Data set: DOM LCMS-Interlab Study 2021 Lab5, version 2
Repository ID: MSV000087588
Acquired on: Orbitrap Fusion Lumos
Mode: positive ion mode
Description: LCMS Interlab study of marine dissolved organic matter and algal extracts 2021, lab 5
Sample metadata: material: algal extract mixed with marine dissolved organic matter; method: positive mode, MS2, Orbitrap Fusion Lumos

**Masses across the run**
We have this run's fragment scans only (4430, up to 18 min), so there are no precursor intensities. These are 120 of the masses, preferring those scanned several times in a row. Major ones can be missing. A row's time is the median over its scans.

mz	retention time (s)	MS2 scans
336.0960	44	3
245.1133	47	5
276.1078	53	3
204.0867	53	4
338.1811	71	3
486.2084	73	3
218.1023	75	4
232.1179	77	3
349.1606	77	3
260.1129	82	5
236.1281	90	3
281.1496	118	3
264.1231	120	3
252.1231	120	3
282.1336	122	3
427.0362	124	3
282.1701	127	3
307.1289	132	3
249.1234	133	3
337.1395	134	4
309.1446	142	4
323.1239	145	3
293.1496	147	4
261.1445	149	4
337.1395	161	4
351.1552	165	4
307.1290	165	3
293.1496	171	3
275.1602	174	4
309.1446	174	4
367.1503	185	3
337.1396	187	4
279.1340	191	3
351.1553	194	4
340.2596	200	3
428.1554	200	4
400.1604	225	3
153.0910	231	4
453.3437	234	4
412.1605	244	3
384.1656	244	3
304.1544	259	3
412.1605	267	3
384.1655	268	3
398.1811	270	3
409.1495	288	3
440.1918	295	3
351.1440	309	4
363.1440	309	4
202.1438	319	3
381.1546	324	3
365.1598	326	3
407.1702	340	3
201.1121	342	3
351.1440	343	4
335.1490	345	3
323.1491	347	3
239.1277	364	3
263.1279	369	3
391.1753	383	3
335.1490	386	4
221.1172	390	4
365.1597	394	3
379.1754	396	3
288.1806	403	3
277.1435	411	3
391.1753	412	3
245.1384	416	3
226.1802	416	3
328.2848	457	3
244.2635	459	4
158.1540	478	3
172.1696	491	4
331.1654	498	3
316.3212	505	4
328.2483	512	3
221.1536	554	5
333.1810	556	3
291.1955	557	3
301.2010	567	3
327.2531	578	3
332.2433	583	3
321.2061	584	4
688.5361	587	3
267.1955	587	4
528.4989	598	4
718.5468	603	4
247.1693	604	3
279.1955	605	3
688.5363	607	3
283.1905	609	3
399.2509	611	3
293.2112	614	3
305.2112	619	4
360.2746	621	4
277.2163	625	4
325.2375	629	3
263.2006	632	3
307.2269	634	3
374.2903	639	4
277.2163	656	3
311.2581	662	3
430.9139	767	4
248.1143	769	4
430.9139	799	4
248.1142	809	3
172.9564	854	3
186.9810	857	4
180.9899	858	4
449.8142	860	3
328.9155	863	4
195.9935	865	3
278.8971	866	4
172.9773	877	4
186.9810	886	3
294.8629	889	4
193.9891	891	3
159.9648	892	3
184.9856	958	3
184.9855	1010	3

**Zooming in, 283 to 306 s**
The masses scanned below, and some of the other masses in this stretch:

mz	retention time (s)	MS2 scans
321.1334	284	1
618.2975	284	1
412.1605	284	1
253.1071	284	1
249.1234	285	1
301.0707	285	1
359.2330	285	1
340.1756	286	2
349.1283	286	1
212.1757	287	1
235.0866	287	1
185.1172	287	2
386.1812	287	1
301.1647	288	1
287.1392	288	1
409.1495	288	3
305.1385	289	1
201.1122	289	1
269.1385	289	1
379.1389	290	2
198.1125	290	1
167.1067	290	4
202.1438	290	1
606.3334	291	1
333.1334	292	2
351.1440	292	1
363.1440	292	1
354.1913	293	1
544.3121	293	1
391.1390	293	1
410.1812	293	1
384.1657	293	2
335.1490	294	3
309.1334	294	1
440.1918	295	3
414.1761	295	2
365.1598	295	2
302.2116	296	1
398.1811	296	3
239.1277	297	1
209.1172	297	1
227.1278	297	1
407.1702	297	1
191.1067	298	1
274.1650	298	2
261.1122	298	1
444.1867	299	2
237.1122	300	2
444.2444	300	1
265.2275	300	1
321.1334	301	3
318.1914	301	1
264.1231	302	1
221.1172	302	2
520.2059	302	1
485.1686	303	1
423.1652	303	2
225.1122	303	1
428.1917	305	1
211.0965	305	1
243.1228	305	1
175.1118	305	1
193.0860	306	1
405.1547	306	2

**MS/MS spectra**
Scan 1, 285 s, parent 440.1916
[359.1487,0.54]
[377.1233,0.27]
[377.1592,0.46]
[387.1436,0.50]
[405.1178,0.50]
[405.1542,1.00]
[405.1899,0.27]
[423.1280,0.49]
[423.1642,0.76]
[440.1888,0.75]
Ion formula C21H30NO9+; adduct and structure open.
Assigned peaks: 440.1888 C21H30NO9+ precursor; 423.1642 C21H27O9+ loss of NH3; 405.1542 C21H25O8+ loss of H2O + NH3; 387.1436 C21H23O7+ loss of 2 H2O + NH3; 377.1592 C20H25O7+ loss of CH5NO2; 377.1233 C19H21O8+; 359.1487 C20H23O6+

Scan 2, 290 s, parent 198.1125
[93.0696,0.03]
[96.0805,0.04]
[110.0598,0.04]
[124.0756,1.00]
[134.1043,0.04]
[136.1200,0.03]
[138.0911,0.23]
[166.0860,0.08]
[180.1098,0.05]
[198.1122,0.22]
Ion C10H16NO3+, likely [M+H]+ of C10H15NO3; structure open.
Assigned peaks: 198.1122 C10H16NO3+ precursor; 166.0860 C9H12NO2+ loss of CH4O; 138.0911 C8H12NO+ loss of C2H4O2; 124.0756 C7H10NO+ loss of C3H6O2; 96.0805 C6H10N+ loss of C4H6O3

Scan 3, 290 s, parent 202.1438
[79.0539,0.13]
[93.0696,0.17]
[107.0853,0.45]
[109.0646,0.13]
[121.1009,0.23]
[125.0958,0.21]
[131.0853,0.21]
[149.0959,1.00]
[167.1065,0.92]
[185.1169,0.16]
Ion C10H20NO3+, likely [M+NH4]+ of C10H16O3; structure open. Likely class: Lactones.
Structure candidates for C10H16O3 [M+NH4]+, most likely first: CC(=O)CCCCC1CCC(=O)O1 (in silico) (0.17); CC(=O)CCC1CC(=O)OC1(C)C (0.03); 6,6-dimethyl-5-(2-oxopropyl)oxan-2-one, CC(=O)CC1CCC(=O)OC1(C)C (0.03); not listed (0.77)
Assigned peaks: 185.1169 C10H17O3+ loss of NH3; 167.1065 C10H15O2+ loss of H2O + NH3; 149.0959 C10H13O+ loss of 2 H2O + NH3; 131.0853 C10H11+; 125.0958 C8H13O+ loss of C2H7NO2; 121.1009 C9H13+; 109.0646 C7H9O+; 107.0853 C8H11+; 93.0696 C7H9+; 79.0539 C6H7+

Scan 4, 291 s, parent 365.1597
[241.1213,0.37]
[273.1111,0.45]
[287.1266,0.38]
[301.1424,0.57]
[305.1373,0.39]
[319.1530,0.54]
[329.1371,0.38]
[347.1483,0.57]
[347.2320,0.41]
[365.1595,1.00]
Ion C19H25O7+, likely [M+H]+ of C19H24O7; structure open.
Assigned peaks: 365.1595 C19H25O7+ precursor; 347.1483 C19H23O6+ loss of H2O; 329.1371 C19H21O5+ loss of 2 H2O; 319.1530 C18H23O5+ loss of CH2O2; 305.1373 C17H21O5+ loss of C2H4O2; 301.1424 C18H21O4+ loss of CH2O2 + H2O; 287.1266 C17H19O4+ loss of C2H6O3; 273.1111 C16H17O4+ loss of C3H8O3; 241.1213 C16H17O2+ loss of C3H8O5

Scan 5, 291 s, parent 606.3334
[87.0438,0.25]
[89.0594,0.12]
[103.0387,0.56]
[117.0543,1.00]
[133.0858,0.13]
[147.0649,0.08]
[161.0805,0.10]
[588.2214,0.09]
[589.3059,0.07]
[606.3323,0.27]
Tentatively COC(=O)COCCOCCOCCOCCOCCOCCOCCOCCOCCOCCOCC(=O)O (C25H48O15, [M+NH4]+). Likely class: Carboxylic acids and derivatives.
Structure candidates for C25H48O15 [M+NH4]+, most likely first: COC(=O)COCCOCCOCCOCCOCCOCCOCCOCCOCCOCCOCC(=O)O (0.69); not listed (0.31)
Assigned peaks: 606.3323 C25H52NO15+ precursor; 589.3059 C25H49O15+ loss of NH3; 161.0805 C7H13O4+; 147.0649 C6H11O4+; 133.0858 C6H13O3+; 117.0543 C5H9O3+; 103.0387 C4H7O3+; 89.0594 C4H9O2+; 87.0438 C4H7O2+

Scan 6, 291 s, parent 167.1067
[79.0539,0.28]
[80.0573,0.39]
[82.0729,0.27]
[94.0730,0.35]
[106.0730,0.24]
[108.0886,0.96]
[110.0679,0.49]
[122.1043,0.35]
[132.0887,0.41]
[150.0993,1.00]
Ion formula C10H15O2+; adduct and structure open. Possibly formed in the source. Much of the strong signal is not assigned to this ion.

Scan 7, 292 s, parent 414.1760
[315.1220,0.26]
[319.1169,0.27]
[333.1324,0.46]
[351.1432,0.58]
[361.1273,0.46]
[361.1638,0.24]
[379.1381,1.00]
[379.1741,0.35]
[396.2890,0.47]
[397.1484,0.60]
Ion formula C19H28NO9+; adduct and structure open.
Assigned peaks: 397.1484 C19H25O9+ loss of NH3; 379.1381 C19H23O8+ loss of H2O + NH3; 361.1273 C19H21O7+ loss of 2 H2O + NH3; 351.1432 C18H23O7+ loss of CH5NO2; 333.1324 C18H21O6+; 319.1169 C17H19O6+; 315.1220 C18H19O5+

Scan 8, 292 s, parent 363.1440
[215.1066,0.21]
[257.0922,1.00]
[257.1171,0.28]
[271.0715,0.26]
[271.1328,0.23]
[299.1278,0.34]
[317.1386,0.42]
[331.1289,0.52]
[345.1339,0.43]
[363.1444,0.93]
Ion C19H23O7+, likely [M+H]+ of C19H22O7; structure open.
Assigned peaks: 363.1444 C19H23O7+ precursor; 317.1386 C18H21O5+ loss of CH2O2; 299.1278 C18H19O4+ loss of CH2O2 + H2O; 271.1328 C17H19O3+ loss of C2H4O4; 257.1171 C16H17O3+ loss of C3H6O4; 215.1066 C14H15O2+ loss of C5H8O5

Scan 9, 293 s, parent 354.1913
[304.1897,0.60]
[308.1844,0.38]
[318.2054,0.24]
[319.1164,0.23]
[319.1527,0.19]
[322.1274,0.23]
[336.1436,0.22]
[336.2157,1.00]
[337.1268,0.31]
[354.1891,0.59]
Best ion formula, uncertain: C18H28NO6+.

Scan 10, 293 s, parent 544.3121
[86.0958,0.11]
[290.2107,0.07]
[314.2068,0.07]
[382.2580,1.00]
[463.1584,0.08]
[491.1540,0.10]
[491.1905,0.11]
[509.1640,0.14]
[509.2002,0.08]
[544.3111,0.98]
Best ion formula, uncertain: C27H46NO10+. This scan alone may not settle the call.
Assigned peaks: 544.3111 C27H46NO10+ precursor; 382.2580 C21H36NO5+ loss of C6H10O5; 290.2107 C18H28NO2+; 86.0958 C5H12N+

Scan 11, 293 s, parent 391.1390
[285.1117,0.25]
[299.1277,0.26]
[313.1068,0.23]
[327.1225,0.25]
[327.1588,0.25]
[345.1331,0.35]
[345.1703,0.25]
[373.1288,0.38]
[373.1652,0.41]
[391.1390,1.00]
Ion C20H23O8+, likely [M+H]+ of C20H22O8; structure open.
Structure candidates for C20H22O8 [M+H]+, most likely first: COC(=O)C(C)c1oc(=O)cc2c1CC1OC(=O)C3(C)C(O)C4OC4C2(C)C13 (0.11); not listed (0.89)
Assigned peaks: 391.1390 C20H23O8+ precursor; 345.1331 C19H21O6+ loss of CH2O2; 327.1225 C19H19O5+ loss of CH2O2 + H2O; 313.1068 C18H17O5+ loss of C2H6O3; 299.1277 C18H19O4+ loss of C2H4O4; 285.1117 C17H17O4+ loss of C3H6O4

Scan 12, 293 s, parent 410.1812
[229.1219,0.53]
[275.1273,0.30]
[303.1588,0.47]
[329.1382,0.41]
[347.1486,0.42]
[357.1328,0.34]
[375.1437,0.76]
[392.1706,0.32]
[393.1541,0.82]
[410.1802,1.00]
Ion formula C20H28NO8+; adduct and structure open.
Assigned peaks: 410.1802 C20H28NO8+ precursor; 393.1541 C20H25O8+ loss of NH3; 392.1706 C20H26NO7+ loss of H2O; 375.1437 C20H23O7+ loss of H2O + NH3; 357.1328 C20H21O6+ loss of 2 H2O + NH3; 347.1486 C19H23O6+ loss of CH5NO2; 329.1382 C19H21O5+; 303.1588 C18H23O4+ loss of C2H5NO4; 275.1273 C16H19O4+ loss of C4H9NO4; 229.1219 C15H17O2+ loss of C5H11NO6

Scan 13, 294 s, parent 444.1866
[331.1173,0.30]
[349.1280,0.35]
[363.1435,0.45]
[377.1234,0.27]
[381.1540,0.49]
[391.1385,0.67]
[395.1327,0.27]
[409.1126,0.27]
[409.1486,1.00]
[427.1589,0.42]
Ion C20H30NO10+, likely [M+NH4]+ of C20H26O10; structure open.
Assigned peaks: 427.1589 C20H27O10+ loss of NH3; 409.1486 C20H25O9+ loss of H2O + NH3; 395.1327 C19H23O9+; 391.1385 C20H23O8+ loss of 2 H2O + NH3; 381.1540 C19H25O8+ loss of CH5NO2; 377.1234 C19H21O8+; 363.1435 C19H23O7+; 349.1280 C18H21O7+; 331.1173 C18H19O6+

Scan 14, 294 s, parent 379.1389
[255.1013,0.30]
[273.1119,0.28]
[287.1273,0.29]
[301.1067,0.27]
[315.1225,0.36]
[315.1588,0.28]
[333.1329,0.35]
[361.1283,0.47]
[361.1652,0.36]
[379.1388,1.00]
Ion C19H23O8+, likely [M+H]+ of C19H22O8; structure open.
Assigned peaks: 379.1388 C19H23O8+ precursor; 361.1283 C19H21O7+ loss of H2O; 333.1329 C18H21O6+ loss of CH2O2; 315.1225 C18H19O5+ loss of CH2O2 + H2O; 301.1067 C17H17O5+ loss of C2H6O3; 287.1273 C17H19O4+ loss of C2H4O4; 273.1119 C16H17O4+ loss of C3H6O4; 255.1013 C16H15O3+ loss of C3H8O5

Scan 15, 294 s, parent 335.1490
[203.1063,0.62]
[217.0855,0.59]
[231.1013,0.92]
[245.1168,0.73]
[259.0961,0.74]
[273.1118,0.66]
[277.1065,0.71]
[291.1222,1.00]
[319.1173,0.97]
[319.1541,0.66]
Ion formula C18H23O6+; adduct and structure open.
Assigned peaks: 319.1173 C17H19O6+ loss of CH4; 291.1222 C16H19O5+ loss of C2H4O; 277.1065 C15H17O5+ loss of C3H6O; 273.1118 C16H17O4+ loss of C2H6O2; 259.0961 C15H15O4+ loss of C3H8O2; 245.1168 C15H17O3+ loss of C3H6O3; 231.1013 C14H15O3+ loss of C4H8O3; 217.0855 C13H13O3+ loss of C5H10O3; 203.1063 C13H15O2+ loss of C5H8O4

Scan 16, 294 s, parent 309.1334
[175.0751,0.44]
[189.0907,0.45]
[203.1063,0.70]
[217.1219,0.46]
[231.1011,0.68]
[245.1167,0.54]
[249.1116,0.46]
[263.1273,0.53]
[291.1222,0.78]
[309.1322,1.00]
Ion C16H21O6+, likely [M+H]+ of C16H20O6; structure open.
Assigned peaks: 309.1322 C16H21O6+ precursor; 291.1222 C16H19O5+ loss of H2O; 263.1273 C15H19O4+ loss of CH2O2; 249.1116 C14H17O4+ loss of C2H4O2; 245.1167 C15H17O3+ loss of CH2O2 + H2O; 231.1011 C14H15O3+ loss of C2H6O3; 217.1219 C14H17O2+ loss of C2H4O4; 203.1063 C13H15O2+ loss of C3H6O4; 189.0907 C12H13O2+ loss of C4H8O4; 175.0751 C11H11O2+ loss of C5H10O4

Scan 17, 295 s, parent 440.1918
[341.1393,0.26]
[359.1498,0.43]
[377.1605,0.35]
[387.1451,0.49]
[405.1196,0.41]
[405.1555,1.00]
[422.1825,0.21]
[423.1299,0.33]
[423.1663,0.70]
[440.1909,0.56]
Ion C21H30NO9+, likely [M+NH4]+ of C21H26O9; structure open.

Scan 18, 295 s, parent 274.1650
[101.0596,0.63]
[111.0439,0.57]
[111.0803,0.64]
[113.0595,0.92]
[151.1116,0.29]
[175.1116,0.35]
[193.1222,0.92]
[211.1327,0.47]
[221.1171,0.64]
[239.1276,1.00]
Ion formula C13H24NO5+; adduct and structure open.
Assigned peaks: 239.1276 C13H19O4+ loss of H2O + NH3; 221.1171 C13H17O3+ loss of 2 H2O + NH3; 211.1327 C12H19O3+ loss of CH5NO2; 193.1222 C12H17O2+; 175.1116 C12H15O+; 151.1116 C10H15O+ loss of C3H9NO4; 113.0595 C6H9O2+ loss of C7H15NO3; 111.0803 C7H11O+ loss of C6H13NO4; 111.0439 C6H7O2+ loss of C7H17NO3; 101.0596 C5H9O2+ loss of C8H15NO3

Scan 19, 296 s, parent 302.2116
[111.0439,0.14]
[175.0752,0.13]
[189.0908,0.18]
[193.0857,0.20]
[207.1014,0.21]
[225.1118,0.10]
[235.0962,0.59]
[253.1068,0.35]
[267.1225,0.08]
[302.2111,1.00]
Small ions: 111.0439 C6H7O2+. No formula scored well. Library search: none.

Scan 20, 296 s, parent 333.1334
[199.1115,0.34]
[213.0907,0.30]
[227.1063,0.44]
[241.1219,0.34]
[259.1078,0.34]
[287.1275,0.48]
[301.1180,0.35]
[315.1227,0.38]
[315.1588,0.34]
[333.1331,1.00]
Ion formula C18H21O6+; adduct and structure open.
Assigned peaks: 333.1331 C18H21O6+ precursor; 315.1227 C18H19O5+ loss of H2O; 287.1275 C17H19O4+ loss of CH2O2; 241.1219 C16H17O2+ loss of C2H4O4; 227.1063 C15H15O2+ loss of C3H6O4; 213.0907 C14H13O2+ loss of C4H8O4; 199.1115 C14H15O+ loss of C4H6O5

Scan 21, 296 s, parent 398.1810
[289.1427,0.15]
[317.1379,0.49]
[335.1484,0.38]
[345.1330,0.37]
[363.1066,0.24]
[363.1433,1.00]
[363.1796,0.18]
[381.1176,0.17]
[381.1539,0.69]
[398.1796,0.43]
Ion C19H28NO8+, likely [M+NH4]+ of C19H24O8; structure open.
Assigned peaks: 398.1796 C19H28NO8+ precursor; 381.1539 C19H25O8+ loss of NH3; 363.1433 C19H23O7+ loss of H2O + NH3; 345.1330 C19H21O6+ loss of 2 H2O + NH3; 335.1484 C18H23O6+ loss of CH5NO2; 317.1379 C18H21O5+; 289.1427 C17H21O4+ loss of C2H7NO4

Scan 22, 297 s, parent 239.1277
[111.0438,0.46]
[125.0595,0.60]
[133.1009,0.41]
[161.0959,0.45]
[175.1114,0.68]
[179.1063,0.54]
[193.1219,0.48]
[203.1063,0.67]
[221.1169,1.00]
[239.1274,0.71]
Ion formula C13H19O4+; adduct and structure open.
Assigned peaks: 239.1274 C13H19O4+ precursor; 221.1169 C13H17O3+ loss of H2O; 203.1063 C13H15O2+ loss of 2 H2O; 193.1219 C12H17O2+ loss of CH2O2; 179.1063 C11H15O2+ loss of C2H4O2; 175.1114 C12H15O+ loss of CH2O2 + H2O; 161.0959 C11H13O+ loss of C2H6O3; 133.1009 C10H13+ loss of C3H6O4; 125.0595 C7H9O2+ loss of C6H10O2; 111.0438 C6H7O2+ loss of C7H12O2

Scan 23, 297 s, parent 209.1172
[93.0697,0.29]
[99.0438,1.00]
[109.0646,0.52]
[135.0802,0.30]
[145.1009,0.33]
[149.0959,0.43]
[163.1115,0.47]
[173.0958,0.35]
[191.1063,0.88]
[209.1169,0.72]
Ion formula C12H17O3+; adduct and structure open. Possibly formed in the source.
Assigned peaks: 209.1169 C12H17O3+ precursor; 191.1063 C12H15O2+ loss of H2O; 173.0958 C12H13O+ loss of 2 H2O; 163.1115 C11H15O+ loss of CH2O2; 149.0959 C10H13O+ loss of C2H4O2; 145.1009 C11H13+ loss of CH2O2 + H2O; 135.0802 C9H11O+ loss of C3H6O2; 109.0646 C7H9O+ loss of C5H8O2; 99.0438 C5H7O2+ loss of C7H10O; 93.0697 C7H9+ loss of C5H8O3

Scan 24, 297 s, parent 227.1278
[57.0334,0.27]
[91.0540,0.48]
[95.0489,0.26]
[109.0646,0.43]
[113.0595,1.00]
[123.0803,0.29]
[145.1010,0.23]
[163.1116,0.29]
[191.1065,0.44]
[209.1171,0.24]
Ion C12H19O4+, likely [M+H]+ of C12H18O4; structure open.
Assigned peaks: 209.1171 C12H17O3+ loss of H2O; 191.1065 C12H15O2+ loss of 2 H2O; 163.1116 C11H15O+ loss of CH2O2 + H2O; 145.1010 C11H13+; 123.0803 C8H11O+ loss of C4H8O3; 113.0595 C6H9O2+ loss of C6H10O2; 109.0646 C7H9O+ loss of C5H10O3; 95.0489 C6H7O+ loss of C6H12O3; 91.0540 C7H7+ loss of C5H12O4; 57.0334 C3H5O+ loss of C9H14O3

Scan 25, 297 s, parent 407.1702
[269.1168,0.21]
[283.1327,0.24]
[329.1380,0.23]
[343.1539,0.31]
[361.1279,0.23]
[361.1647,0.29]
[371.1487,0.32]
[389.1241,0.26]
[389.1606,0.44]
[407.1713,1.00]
Ion C21H27O8+, likely [M+H]+ of C21H26O8; structure open.
Assigned peaks: 407.1713 C21H27O8+ precursor; 371.1487 C21H23O6+ loss of 2 H2O; 361.1647 C20H25O6+ loss of CH2O2; 361.1279 C19H21O7+ loss of C2H6O; 343.1539 C20H23O5+ loss of CH2O2 + H2O; 329.1380 C19H21O5+ loss of C2H6O3; 283.1327 C18H19O3+ loss of C3H8O5; 269.1168 C17H17O3+ loss of C4H10O5

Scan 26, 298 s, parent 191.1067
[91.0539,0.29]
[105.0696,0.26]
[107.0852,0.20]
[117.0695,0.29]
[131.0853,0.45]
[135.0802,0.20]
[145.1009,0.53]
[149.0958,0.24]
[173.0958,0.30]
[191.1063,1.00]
Ion formula C12H15O2+; adduct and structure open.
Assigned peaks: 191.1063 C12H15O2+ precursor; 173.0958 C12H13O+ loss of H2O; 149.0958 C10H13O+ loss of C2H2O; 145.1009 C11H13+ loss of CH2O2; 135.0802 C9H11O+ loss of C3H4O; 131.0853 C10H11+ loss of C2H4O2; 117.0695 C9H9+ loss of C3H6O2; 107.0852 C8H11+ loss of C4H4O2; 105.0696 C8H9+ loss of C4H6O2; 91.0539 C7H7+ loss of C5H8O2

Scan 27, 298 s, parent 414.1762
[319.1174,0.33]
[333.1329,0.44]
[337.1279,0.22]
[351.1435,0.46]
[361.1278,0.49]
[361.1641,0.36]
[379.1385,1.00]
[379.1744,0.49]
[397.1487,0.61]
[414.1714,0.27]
Ion C19H28NO9+, likely [M+NH4]+ of C19H24O9; structure open.
Assigned peaks: 414.1714 C19H28NO9+ precursor; 397.1487 C19H25O9+ loss of NH3; 379.1385 C19H23O8+ loss of H2O + NH3; 361.1278 C19H21O7+ loss of 2 H2O + NH3; 351.1435 C18H23O7+ loss of CH5NO2; 337.1279 C17H21O7+ loss of C2H7NO2; 333.1329 C18H21O6+; 319.1174 C17H19O6+

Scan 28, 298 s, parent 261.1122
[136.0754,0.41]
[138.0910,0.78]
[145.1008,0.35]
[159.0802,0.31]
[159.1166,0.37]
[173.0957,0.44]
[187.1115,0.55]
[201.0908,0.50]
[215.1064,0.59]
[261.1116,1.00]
Ion formula C15H17O4+; adduct and structure open.
Assigned peaks: 261.1116 C15H17O4+ precursor; 215.1064 C14H15O2+ loss of CH2O2; 201.0908 C13H13O2+ loss of C2H4O2; 187.1115 C13H15O+ loss of C2H2O3; 173.0957 C12H13O+ loss of C3H4O3; 159.1166 C12H15+ loss of C3H2O4; 159.0802 C11H11O+ loss of C4H6O3; 145.1008 C11H13+ loss of C4H4O4

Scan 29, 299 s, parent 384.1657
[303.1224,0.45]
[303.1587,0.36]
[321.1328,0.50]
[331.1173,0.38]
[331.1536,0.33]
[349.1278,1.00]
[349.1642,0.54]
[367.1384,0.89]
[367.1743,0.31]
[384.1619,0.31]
Ion C18H26NO8+, likely [M+NH4]+ of C18H22O8; structure open.
Assigned peaks: 384.1619 C18H26NO8+ precursor; 367.1384 C18H23O8+ loss of NH3; 349.1278 C18H21O7+ loss of H2O + NH3; 331.1173 C18H19O6+ loss of 2 H2O + NH3; 321.1328 C17H21O6+ loss of CH5NO2; 303.1224 C17H19O5+

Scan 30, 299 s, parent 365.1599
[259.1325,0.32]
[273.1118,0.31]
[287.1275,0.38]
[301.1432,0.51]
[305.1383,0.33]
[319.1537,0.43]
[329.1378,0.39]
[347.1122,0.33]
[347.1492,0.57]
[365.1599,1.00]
Ion C19H25O7+, likely [M+H]+ of C19H24O7; structure open.
Assigned peaks: 365.1599 C19H25O7+ precursor; 329.1378 C19H21O5+ loss of 2 H2O; 319.1537 C18H23O5+ loss of CH2O2; 305.1383 C17H21O5+ loss of C2H4O2; 301.1432 C18H21O4+ loss of CH2O2 + H2O; 287.1275 C17H19O4+ loss of C2H6O3; 273.1118 C16H17O4+ loss of C3H8O3; 259.1325 C16H19O3+ loss of C3H6O4

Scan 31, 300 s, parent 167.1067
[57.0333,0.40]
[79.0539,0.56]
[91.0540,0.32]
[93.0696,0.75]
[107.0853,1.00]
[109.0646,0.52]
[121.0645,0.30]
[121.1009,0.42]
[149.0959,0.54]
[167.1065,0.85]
Ion formula C10H15O2+; adduct and structure open.
Assigned peaks: 167.1065 C10H15O2+ precursor; 149.0959 C10H13O+ loss of H2O; 121.1009 C9H13+ loss of CH2O2; 121.0645 C8H9O+ loss of C2H6O; 109.0646 C7H9O+ loss of C3H6O; 107.0853 C8H11+ loss of C2H4O2; 93.0696 C7H9+ loss of C3H6O2; 91.0540 C7H7+ loss of C3H8O2; 79.0539 C6H7+ loss of C4H8O2; 57.0333 C3H5O+ loss of C7H10O

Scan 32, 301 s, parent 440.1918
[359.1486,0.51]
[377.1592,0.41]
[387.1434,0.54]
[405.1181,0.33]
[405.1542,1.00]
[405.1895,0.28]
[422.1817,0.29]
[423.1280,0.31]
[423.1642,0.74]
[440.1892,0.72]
Ion C21H30NO9+, likely [M+NH4]+ of C21H26O9; structure open.
Assigned peaks: 440.1892 C21H30NO9+ precursor; 423.1642 C21H27O9+ loss of NH3; 405.1542 C21H25O8+ loss of H2O + NH3; 387.1434 C21H23O7+ loss of 2 H2O + NH3; 377.1592 C20H25O7+ loss of CH5NO2; 359.1486 C20H23O6+

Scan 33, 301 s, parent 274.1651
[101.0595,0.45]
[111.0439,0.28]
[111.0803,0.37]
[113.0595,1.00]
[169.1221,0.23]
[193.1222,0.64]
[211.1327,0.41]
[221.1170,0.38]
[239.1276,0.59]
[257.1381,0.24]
Ion formula C13H24NO5+; adduct and structure open.
Assigned peaks: 257.1381 C13H21O5+ loss of NH3; 239.1276 C13H19O4+ loss of H2O + NH3; 221.1170 C13H17O3+ loss of 2 H2O + NH3; 211.1327 C12H19O3+ loss of CH5NO2; 193.1222 C12H17O2+; 169.1221 C10H17O2+ loss of C3H7NO3; 113.0595 C6H9O2+ loss of C7H15NO3; 111.0803 C7H11O+ loss of C6H13NO4; 111.0439 C6H7O2+ loss of C7H17NO3; 101.0595 C5H9O2+ loss of C8H15NO3

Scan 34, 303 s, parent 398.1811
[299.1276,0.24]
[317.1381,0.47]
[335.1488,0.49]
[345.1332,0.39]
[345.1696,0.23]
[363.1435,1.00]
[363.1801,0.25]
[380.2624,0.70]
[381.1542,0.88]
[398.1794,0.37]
Ion C19H28NO8+, likely [M+NH4]+ of C19H24O8; structure open.
Assigned peaks: 398.1794 C19H28NO8+ precursor; 381.1542 C19H25O8+ loss of NH3; 363.1435 C19H23O7+ loss of H2O + NH3; 345.1332 C19H21O6+ loss of 2 H2O + NH3; 335.1488 C18H23O6+ loss of CH5NO2; 317.1381 C18H21O5+; 299.1276 C18H19O4+

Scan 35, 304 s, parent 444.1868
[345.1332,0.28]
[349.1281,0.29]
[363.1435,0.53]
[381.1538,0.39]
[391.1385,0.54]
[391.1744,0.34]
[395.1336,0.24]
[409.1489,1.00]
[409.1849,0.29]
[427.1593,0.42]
Ion C20H30NO10+, likely [M+NH4]+ of C20H26O10; structure open.
Assigned peaks: 427.1593 C20H27O10+ loss of NH3; 409.1489 C20H25O9+ loss of H2O + NH3; 395.1336 C19H23O9+; 391.1385 C20H23O8+ loss of 2 H2O + NH3; 381.1538 C19H25O8+ loss of CH5NO2; 363.1435 C19H23O7+; 349.1281 C18H21O7+; 345.1332 C19H21O6+

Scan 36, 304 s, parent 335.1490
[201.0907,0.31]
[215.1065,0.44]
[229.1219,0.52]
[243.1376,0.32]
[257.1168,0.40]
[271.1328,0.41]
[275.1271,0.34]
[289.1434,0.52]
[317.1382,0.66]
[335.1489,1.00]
Ion formula C18H23O6+; adduct and structure open.
Assigned peaks: 335.1489 C18H23O6+ precursor; 317.1382 C18H21O5+ loss of H2O; 289.1434 C17H21O4+ loss of CH2O2; 275.1271 C16H19O4+ loss of C2H4O2; 271.1328 C17H19O3+ loss of CH2O2 + H2O; 257.1168 C16H17O3+ loss of C2H6O3; 243.1376 C16H19O2+ loss of C2H4O4; 229.1219 C15H17O2+ loss of C3H6O4; 215.1065 C14H15O2+ loss of C4H8O4; 201.0907 C13H13O2+ loss of C5H10O4

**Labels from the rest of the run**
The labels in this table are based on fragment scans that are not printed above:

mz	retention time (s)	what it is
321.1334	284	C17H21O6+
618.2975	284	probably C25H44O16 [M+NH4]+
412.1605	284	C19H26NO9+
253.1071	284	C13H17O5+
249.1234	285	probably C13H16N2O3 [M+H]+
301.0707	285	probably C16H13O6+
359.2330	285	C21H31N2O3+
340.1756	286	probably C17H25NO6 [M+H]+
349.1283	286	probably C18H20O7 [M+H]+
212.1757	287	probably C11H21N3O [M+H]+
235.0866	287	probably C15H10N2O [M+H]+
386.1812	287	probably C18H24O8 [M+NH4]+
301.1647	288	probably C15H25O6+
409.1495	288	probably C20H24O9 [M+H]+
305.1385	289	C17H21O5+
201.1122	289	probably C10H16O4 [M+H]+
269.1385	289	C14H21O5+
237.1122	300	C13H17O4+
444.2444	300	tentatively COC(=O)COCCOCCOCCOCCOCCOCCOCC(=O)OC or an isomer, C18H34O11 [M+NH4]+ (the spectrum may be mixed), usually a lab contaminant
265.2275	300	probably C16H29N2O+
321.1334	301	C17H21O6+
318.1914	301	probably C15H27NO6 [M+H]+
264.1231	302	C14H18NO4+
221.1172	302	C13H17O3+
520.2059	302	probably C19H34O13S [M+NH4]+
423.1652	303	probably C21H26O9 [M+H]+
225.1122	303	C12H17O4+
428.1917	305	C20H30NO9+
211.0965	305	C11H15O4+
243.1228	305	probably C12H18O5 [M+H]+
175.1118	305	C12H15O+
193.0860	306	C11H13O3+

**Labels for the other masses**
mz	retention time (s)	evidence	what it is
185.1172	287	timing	probably [M+H]+ of the molecule that gives 202.1438 (C10H16O3)
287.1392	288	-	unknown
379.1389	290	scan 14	probably C19H22O8 [M+H]+
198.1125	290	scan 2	probably C10H15NO3 [M+H]+
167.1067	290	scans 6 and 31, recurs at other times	probably C10H15O2+ (the spectrum may be mixed) (perhaps background, or a peak's tail)
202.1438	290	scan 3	probably C10H16O3 [M+NH4]+
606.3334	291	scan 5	tentatively COC(=O)COCCOCCOCCOCCOCCOCCOCCOCCOCCOCCOCC(=O)O, C25H48O15 [M+NH4]+, usually a lab contaminant
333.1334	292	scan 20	C18H21O6+
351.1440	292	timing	probably [M+H-H2O]+ of the molecule that gives 386.1812 (C18H24O8)
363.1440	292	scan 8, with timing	probably [M+H-H2O]+ of the molecule that gives 398.1811 (C19H24O8)
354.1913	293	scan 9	tentatively C18H28NO6+
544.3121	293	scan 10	tentatively C27H46NO10+
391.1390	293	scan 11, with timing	probably [M+H-H2O]+ of the molecule that gives 409.1495 (C20H24O9)
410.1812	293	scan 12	C20H28NO8+
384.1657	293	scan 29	probably C18H22O8 [M+NH4]+
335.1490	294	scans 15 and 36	C18H23O6+
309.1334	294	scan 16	probably C16H20O6 [M+H]+
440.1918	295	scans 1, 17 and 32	probably C21H26O9 [M+NH4]+
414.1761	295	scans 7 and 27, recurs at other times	probably C19H24O9 [M+NH4]+ (perhaps background, or a peak's tail)
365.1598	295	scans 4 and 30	probably C19H24O7 [M+H]+
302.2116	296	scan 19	unknown
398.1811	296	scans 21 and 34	probably C19H24O8 [M+NH4]+
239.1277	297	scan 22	C13H19O4+
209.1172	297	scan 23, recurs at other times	C12H17O3+ (perhaps background, or a peak's tail)
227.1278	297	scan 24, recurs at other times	probably C12H18O4 [M+H]+ (perhaps background, or a peak's tail)
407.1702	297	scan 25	probably C21H26O8 [M+H]+
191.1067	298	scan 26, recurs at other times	C12H15O2+ (perhaps background, or a peak's tail)
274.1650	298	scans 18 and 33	C13H24NO5+
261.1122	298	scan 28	C15H17O4+
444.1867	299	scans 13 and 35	probably C20H26O10 [M+NH4]+
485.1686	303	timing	probably [M+H-H2O]+ of the molecule that gives 520.2059 (C19H34O13S)
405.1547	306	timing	probably [M+H-H2O]+ of the molecule that gives 423.1652 (C21H26O9)

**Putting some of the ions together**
- At 287 s, 2 masses probably come from one molecule, C18H24O8: 386.1812 [M+NH4]+ and 351.1440 [M+H-H2O]+.
- At 288 s, 2 masses probably come from one molecule, C20H24O9: 409.1495 [M+H]+ and 391.1390 [M+H-H2O]+.
- At 290 s, 2 masses probably come from one molecule, C10H16O3: 202.1438 [M+NH4]+ and 185.1172 [M+H]+.
- At 296 s, 2 masses probably come from one molecule, C19H24O8: 398.1811 [M+NH4]+ and 363.1440 [M+H-H2O]+.
- At 302 s, 2 masses probably come from one molecule, C19H34O13S: 520.2059 [M+NH4]+ and 485.1686 [M+H-H2O]+.
- At 303 s, 2 masses probably come from one molecule, C21H26O9: 423.1652 [M+H]+ and 405.1547 [M+H-H2O]+.